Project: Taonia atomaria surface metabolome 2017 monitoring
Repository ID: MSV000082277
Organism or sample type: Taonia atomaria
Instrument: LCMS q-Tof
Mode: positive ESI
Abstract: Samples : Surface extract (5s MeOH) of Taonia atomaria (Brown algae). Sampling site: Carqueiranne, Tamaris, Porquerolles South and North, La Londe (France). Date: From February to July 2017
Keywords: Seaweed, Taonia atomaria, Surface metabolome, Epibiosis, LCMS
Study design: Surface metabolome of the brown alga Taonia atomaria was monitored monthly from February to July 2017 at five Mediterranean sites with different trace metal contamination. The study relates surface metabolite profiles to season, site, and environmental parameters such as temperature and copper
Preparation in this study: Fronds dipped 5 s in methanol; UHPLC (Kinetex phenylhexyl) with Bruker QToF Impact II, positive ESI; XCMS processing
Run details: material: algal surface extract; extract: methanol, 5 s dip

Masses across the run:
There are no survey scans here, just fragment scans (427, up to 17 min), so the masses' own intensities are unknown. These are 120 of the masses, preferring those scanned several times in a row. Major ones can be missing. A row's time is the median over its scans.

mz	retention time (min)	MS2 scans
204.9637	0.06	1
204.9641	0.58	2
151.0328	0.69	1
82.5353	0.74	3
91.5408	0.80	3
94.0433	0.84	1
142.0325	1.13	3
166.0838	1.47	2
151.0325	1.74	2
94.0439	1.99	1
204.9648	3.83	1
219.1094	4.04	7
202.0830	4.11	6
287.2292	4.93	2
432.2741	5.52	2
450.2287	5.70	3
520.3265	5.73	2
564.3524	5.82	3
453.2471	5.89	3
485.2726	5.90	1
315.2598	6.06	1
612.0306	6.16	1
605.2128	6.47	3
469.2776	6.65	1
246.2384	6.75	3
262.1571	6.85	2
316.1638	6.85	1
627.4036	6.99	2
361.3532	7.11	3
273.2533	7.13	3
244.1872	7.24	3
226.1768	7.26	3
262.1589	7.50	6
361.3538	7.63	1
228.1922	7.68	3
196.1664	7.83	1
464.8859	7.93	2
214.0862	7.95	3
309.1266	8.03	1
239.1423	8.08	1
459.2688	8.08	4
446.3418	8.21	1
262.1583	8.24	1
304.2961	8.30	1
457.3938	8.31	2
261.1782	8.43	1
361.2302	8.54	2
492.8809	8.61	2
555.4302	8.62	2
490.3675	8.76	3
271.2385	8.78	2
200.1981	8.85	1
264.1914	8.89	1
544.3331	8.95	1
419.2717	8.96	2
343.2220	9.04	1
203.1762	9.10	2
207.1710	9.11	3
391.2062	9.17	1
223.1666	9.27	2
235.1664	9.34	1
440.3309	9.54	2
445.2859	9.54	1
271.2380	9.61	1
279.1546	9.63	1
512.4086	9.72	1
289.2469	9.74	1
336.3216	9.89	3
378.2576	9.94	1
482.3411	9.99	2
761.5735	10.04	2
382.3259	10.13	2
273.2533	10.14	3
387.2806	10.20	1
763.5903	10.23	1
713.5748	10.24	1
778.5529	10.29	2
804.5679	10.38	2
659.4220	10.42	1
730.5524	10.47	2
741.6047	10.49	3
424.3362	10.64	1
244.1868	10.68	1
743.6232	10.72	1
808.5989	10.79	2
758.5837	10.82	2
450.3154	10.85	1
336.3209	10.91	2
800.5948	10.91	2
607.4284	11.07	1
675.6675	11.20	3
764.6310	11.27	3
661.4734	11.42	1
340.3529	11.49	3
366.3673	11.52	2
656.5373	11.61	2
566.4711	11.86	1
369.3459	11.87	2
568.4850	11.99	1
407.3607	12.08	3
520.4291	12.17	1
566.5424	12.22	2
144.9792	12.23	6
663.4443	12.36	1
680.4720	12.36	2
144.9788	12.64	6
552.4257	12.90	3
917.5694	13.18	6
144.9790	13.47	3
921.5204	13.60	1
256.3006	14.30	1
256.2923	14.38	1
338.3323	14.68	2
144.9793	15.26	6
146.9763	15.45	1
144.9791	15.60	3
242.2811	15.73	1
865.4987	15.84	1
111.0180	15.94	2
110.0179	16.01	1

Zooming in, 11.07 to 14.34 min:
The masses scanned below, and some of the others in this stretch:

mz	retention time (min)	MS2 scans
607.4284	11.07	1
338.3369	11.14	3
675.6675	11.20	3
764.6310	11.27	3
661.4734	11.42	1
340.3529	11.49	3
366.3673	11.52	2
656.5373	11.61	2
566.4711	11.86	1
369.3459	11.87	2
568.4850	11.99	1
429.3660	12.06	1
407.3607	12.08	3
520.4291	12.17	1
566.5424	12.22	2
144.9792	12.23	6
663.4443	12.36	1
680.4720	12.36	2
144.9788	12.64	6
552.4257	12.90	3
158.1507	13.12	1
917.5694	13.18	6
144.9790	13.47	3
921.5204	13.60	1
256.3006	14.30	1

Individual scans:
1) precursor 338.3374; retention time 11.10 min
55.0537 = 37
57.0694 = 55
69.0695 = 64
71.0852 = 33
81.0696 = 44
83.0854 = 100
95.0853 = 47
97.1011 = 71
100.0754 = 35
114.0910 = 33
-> Tentative composition C22H44NO+.
Fragment ions: 114.0910 C6H12NO+ | 100.0754 C5H10NO+ | 97.1011 C7H13+ | 95.0853 C7H11+ | 83.0854 C6H11+ | 81.0696 C6H9+ | 71.0852 C5H11+ | 69.0695 C5H9+ | 57.0694 C4H9+ | 55.0537 C4H7+

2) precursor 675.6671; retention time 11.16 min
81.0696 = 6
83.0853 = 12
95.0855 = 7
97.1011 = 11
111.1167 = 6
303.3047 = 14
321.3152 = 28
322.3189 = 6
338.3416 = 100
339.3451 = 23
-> The ion is C44H87N2O2+. Likely class: Fatty Acyls.
Fragment ions: 338.3416 C22H44NO+ | 321.3152 C22H41O+ | 303.3047 C22H39+ | 111.1167 C8H15+ | 97.1011 C7H13+ | 95.0855 C7H11+ | 83.0853 C6H11+ | 81.0696 C6H9+

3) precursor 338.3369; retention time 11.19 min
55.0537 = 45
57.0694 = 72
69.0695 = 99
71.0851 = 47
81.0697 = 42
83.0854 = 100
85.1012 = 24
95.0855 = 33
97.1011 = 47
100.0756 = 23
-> Tentatively the lipid FA 22:1 amide (C22H43NO, [M+H]+).
Fragment ions: 100.0756 C5H10NO+ | 97.1011 C7H13+ | 95.0855 C7H11+ | 85.1012 C6H13+ | 83.0854 C6H11+ | 81.0697 C6H9+ | 71.0851 C5H11+ | 69.0695 C5H9+ | 57.0694 C4H9+ | 55.0537 C4H7+

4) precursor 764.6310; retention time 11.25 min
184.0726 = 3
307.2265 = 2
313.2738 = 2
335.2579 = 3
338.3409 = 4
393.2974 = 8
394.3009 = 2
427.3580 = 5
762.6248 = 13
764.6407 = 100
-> No confident formula. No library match.

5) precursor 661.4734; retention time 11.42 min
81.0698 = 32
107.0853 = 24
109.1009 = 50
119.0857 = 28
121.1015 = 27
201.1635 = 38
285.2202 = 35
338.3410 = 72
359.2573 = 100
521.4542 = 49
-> Tentative composition C43H65O5+.
Fragment ions: 359.2573 C23H35O3+ | 285.2202 C20H29O+ | 201.1635 C15H21+ | 121.1015 C9H13+ | 119.0857 C9H11+ | 109.1009 C8H13+ | 107.0853 C8H11+ | 81.0698 C6H9+

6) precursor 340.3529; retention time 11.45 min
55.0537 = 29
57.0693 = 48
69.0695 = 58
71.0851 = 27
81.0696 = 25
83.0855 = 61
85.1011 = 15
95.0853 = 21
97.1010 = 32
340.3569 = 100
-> Tentative composition C22H46NO+.
Possible structures for C22H45NO [M+H]+ (probability): Docosanamide, CCCCCCCCCCCCCCCCCCCCCC(N)=O (0.15) | none of these (0.85)
Fragment ions: 340.3569 C22H46NO+ precursor | 97.1010 C7H13+ | 95.0853 C7H11+ | 85.1011 C6H13+ | 83.0855 C6H11+ | 81.0696 C6H9+ | 71.0851 C5H11+ | 69.0695 C5H9+ | 57.0693 C4H9+ | 55.0537 C4H7+

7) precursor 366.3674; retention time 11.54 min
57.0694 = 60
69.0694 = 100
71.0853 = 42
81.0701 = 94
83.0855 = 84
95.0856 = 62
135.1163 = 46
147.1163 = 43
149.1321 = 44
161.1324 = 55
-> By mass alone: 161.1324 C12H17+, 149.1321 C11H17+, 147.1163 C11H15+, 135.1163 C10H15+, 95.0856 C7H11+, 83.0855 C6H11+, 81.0701 C6H9+, 71.0853 C5H11+, 69.0694 C5H9+, 57.0694 C4H9+. No confident formula. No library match.

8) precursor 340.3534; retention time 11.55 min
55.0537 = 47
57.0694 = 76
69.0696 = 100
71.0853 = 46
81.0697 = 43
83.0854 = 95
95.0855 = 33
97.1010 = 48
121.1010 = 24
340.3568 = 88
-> Tentative composition C22H46NO+.
Possible structures for C22H45NO [M+H]+ (probability): Docosanamide, CCCCCCCCCCCCCCCCCCCCCC(N)=O (0.15) | none of these (0.85)
Fragment ions: 340.3568 C22H46NO+ precursor | 121.1010 C9H13+ | 97.1010 C7H13+ | 95.0855 C7H11+ | 83.0854 C6H11+ | 81.0697 C6H9+ | 71.0853 C5H11+ | 69.0696 C5H9+ | 57.0694 C4H9+ | 55.0537 C4H7+

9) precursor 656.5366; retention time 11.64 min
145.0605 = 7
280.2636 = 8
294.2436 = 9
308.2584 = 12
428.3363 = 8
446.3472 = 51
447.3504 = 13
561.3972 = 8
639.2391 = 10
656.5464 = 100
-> By mass alone: 145.0605 C5H9N2O3+. No confident formula. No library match.

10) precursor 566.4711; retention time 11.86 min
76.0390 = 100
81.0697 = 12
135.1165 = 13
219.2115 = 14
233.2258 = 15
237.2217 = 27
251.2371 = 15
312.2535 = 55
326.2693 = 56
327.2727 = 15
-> Tentative composition C34H64NO5+. This scan alone may not settle the call.
Possible structures for C34H63NO5 [M+H]+ (probability): 2-[8-[(Z)-hexadec-9-enoyl]oxyhexadecanoylamino]acetic acid, CCCCCCC=CCCCCCCCC(=O)OC(CCCCCCCC)CCCCCCC(=O)NCC(=O)O (0.15) | none of these (0.85)
Fragment ions: 326.2693 C19H36NO3+ | 312.2535 C18H34NO3+ | 251.2371 C17H31O+ | 237.2217 C16H29O+ | 233.2258 C17H29+ | 219.2115 C16H27+ | 135.1165 C10H15+ | 81.0697 C6H9+ | 76.0390 C2H6NO2+

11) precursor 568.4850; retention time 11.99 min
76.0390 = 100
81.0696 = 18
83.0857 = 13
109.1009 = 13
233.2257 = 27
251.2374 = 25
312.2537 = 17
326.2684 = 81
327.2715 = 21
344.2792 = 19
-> C34H66NO5+; most likely C34H65NO5 as [M+H]+. No structure assigned. Likely class: Carboxylic acids and derivatives.
Possible structures for C34H65NO5 [M+H]+ (probability): CC(C)CCCCCCCCCCCC(=O)OC(CCCCCCCCCCCC(C)C)CC(=O)NCC(=O)O (0.48) | none of these (0.52)
Fragment ions: 344.2792 C19H38NO4+ | 326.2684 C19H36NO3+ | 312.2537 C18H34NO3+ | 251.2374 C17H31O+ | 233.2257 C17H29+ | 109.1009 C8H13+ | 83.0857 C6H11+ | 81.0696 C6H9+ | 76.0390 C2H6NO2+

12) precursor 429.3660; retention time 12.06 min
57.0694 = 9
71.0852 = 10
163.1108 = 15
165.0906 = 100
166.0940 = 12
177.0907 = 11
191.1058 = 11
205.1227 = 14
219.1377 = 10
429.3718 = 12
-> The ion is C29H49O2+. Likely class: Prenol lipids.
Possible structures for C29H48O2 [M+H]+ (probability): Cc1c(C)c2c(c(C)c1O)CCC(C)(C=CCC(C)CCCC(C)CCCC(C)C)O2 (0.26) | none of these (0.74)
Fragment ions: 429.3718 C29H49O2+ precursor | 219.1377 C14H19O2+ | 205.1227 C13H17O2+ | 191.1058 C12H15O2+ | 177.0907 C11H13O2+ | 165.0906 C10H13O2+ | 163.1108 C11H15O+ | 71.0852 C5H11+ | 57.0694 C4H9+

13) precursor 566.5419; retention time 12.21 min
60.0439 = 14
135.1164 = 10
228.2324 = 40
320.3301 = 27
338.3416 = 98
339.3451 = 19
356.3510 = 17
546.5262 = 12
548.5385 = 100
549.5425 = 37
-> Tentatively the lipid Cer 36:1;O2 (C36H71NO3, [M+H]+).
Fragment ions: 548.5385 C36H70NO2+ | 356.3510 C22H46NO2+ | 338.3416 C22H44NO+ | 320.3301 C22H42N+ | 228.2324 C14H30NO+ | 135.1164 C10H15+ | 60.0439 C2H6NO+

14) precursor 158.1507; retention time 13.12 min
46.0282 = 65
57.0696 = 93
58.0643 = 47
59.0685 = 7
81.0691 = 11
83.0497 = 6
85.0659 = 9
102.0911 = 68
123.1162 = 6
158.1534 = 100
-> C9H20NO+; most likely C9H19NO as [M+H]+. No structure assigned.
Fragment ions: 158.1534 C9H20NO+ precursor | 123.1162 C9H15+ | 102.0911 C5H12NO+ | 83.0497 C5H7O+ | 81.0691 C6H9+ | 58.0643 C3H8N+ | 57.0696 C4H9+ | 46.0282 CH4NO+

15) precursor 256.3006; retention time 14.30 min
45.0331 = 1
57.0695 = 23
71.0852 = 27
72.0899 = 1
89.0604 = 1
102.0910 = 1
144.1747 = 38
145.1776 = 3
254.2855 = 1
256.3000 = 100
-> By mass alone: 144.1747 C9H22N+, 71.0852 C5H11+, 57.0695 C4H9+. No confident formula. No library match.

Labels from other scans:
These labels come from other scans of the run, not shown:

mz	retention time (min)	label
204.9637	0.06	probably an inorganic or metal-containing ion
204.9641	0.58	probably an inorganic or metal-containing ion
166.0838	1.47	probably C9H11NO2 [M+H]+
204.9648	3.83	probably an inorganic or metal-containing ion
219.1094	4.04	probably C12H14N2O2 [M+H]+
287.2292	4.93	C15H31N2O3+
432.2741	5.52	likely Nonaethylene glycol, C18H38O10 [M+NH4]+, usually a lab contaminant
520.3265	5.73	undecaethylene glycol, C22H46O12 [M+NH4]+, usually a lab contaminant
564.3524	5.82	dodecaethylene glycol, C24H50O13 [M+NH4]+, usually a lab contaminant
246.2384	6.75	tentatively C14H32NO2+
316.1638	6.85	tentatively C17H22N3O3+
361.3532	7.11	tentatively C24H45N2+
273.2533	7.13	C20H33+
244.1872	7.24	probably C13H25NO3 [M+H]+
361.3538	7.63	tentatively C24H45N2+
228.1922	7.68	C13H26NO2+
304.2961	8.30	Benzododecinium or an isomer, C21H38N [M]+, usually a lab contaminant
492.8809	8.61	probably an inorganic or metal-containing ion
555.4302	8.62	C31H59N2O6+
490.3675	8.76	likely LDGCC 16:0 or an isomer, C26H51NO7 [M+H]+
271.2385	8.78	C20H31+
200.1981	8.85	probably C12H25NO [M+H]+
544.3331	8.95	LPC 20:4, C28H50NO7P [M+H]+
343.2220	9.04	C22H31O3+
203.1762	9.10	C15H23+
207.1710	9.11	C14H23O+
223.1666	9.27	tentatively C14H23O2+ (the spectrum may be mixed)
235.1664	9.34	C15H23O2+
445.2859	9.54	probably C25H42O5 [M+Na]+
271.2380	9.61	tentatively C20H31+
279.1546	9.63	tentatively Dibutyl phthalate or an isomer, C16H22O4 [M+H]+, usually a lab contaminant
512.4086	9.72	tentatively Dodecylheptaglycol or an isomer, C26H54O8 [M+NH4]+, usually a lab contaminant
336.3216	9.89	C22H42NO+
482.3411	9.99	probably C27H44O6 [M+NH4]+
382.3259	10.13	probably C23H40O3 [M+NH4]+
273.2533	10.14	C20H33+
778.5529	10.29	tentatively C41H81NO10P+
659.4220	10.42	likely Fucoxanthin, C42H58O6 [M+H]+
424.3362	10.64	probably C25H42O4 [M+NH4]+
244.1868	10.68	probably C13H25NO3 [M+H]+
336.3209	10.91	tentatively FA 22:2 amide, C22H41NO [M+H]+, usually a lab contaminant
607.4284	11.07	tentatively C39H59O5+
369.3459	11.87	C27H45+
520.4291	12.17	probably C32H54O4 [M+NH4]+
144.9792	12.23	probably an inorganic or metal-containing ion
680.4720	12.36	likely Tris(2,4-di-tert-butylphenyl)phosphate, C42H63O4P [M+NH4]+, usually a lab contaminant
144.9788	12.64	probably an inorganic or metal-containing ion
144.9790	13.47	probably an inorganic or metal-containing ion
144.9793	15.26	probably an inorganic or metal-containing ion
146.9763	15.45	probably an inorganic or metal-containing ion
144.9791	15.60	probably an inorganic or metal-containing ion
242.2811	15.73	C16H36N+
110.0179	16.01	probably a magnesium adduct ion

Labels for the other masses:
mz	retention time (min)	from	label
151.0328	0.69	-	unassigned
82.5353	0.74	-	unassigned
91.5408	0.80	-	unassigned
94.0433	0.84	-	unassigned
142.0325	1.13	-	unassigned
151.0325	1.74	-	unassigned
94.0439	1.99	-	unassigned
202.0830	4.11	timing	probably [M+H-NH3]+ of the molecule that gives 219.1094 (C12H14N2O2)
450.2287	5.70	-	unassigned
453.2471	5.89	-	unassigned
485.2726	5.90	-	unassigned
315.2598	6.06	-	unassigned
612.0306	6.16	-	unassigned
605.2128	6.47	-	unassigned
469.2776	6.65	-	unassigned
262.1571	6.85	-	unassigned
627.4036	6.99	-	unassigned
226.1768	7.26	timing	probably [M+H-H2O]+ of the molecule that gives 244.1872 (C13H25NO3)
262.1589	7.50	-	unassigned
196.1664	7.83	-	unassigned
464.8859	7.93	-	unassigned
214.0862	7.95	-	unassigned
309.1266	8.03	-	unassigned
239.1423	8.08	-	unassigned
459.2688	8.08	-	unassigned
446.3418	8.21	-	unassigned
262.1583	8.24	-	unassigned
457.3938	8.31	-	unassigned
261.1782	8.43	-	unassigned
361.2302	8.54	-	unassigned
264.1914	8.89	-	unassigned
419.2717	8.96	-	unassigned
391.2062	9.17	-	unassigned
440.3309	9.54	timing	probably [M+NH4]+ of the molecule that gives 445.2859 (C25H42O5)
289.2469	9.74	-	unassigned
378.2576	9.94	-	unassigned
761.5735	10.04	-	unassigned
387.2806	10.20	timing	probably [M+Na]+ of the molecule that gives 382.3259 (C23H40O3)
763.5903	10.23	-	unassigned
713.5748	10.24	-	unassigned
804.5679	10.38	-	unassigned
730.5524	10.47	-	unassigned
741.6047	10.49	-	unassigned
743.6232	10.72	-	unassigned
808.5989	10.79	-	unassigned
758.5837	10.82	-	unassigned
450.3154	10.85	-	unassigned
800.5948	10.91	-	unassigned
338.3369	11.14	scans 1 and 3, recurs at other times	tentatively FA 22:1 amide, C22H43NO [M+H]+, usually a lab contaminant (perhaps background, or a peak's tail)
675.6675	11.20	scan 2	C44H87N2O2+
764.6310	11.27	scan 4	unassigned
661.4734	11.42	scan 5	tentatively C43H65O5+
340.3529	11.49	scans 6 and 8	tentatively C22H46NO+
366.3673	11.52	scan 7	unassigned
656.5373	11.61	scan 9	unassigned
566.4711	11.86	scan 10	tentatively C34H64NO5+
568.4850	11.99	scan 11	probably C34H65NO5 [M+H]+
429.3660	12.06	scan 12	C29H49O2+
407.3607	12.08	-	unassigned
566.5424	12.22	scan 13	tentatively Cer 36:1;O2, C36H71NO3 [M+H]+
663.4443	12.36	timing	probably [M+H]+ of the molecule that gives 680.4720 (likely Tris(2,4-di-tert-butylphenyl)phosphate), usually a lab contaminant
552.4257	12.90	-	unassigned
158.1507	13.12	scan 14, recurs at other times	probably C9H19NO [M+H]+ (perhaps background, or a peak's tail)
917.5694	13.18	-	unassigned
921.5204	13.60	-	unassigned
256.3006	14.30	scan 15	unassigned
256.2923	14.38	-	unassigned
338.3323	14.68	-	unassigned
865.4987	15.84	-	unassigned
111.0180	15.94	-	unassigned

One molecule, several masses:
- At 4.04 min, 2 masses probably come from one molecule, C12H14N2O2: 219.1094 [M+H]+ and 202.0830 [M+H-NH3]+.
- At 7.24 min, 2 masses probably come from one molecule, C13H25NO3: 244.1872 [M+H]+ and 226.1768 [M+H-H2O]+.
- At 9.54 min, 2 masses probably come from one molecule, C25H42O5: 445.2859 [M+Na]+ and 440.3309 [M+NH4]+.
- At 10.13 min, 2 masses probably come from one molecule, C23H40O3: 382.3259 [M+NH4]+ and 387.2806 [M+Na]+.
- At 12.36 min, 2 masses probably come from one molecule, likely Tris(2,4-di-tert-butylphenyl)phosphate (C42H63O4P), usually a lab contaminant: 680.4720 [M+NH4]+ and 663.4443 [M+H]+.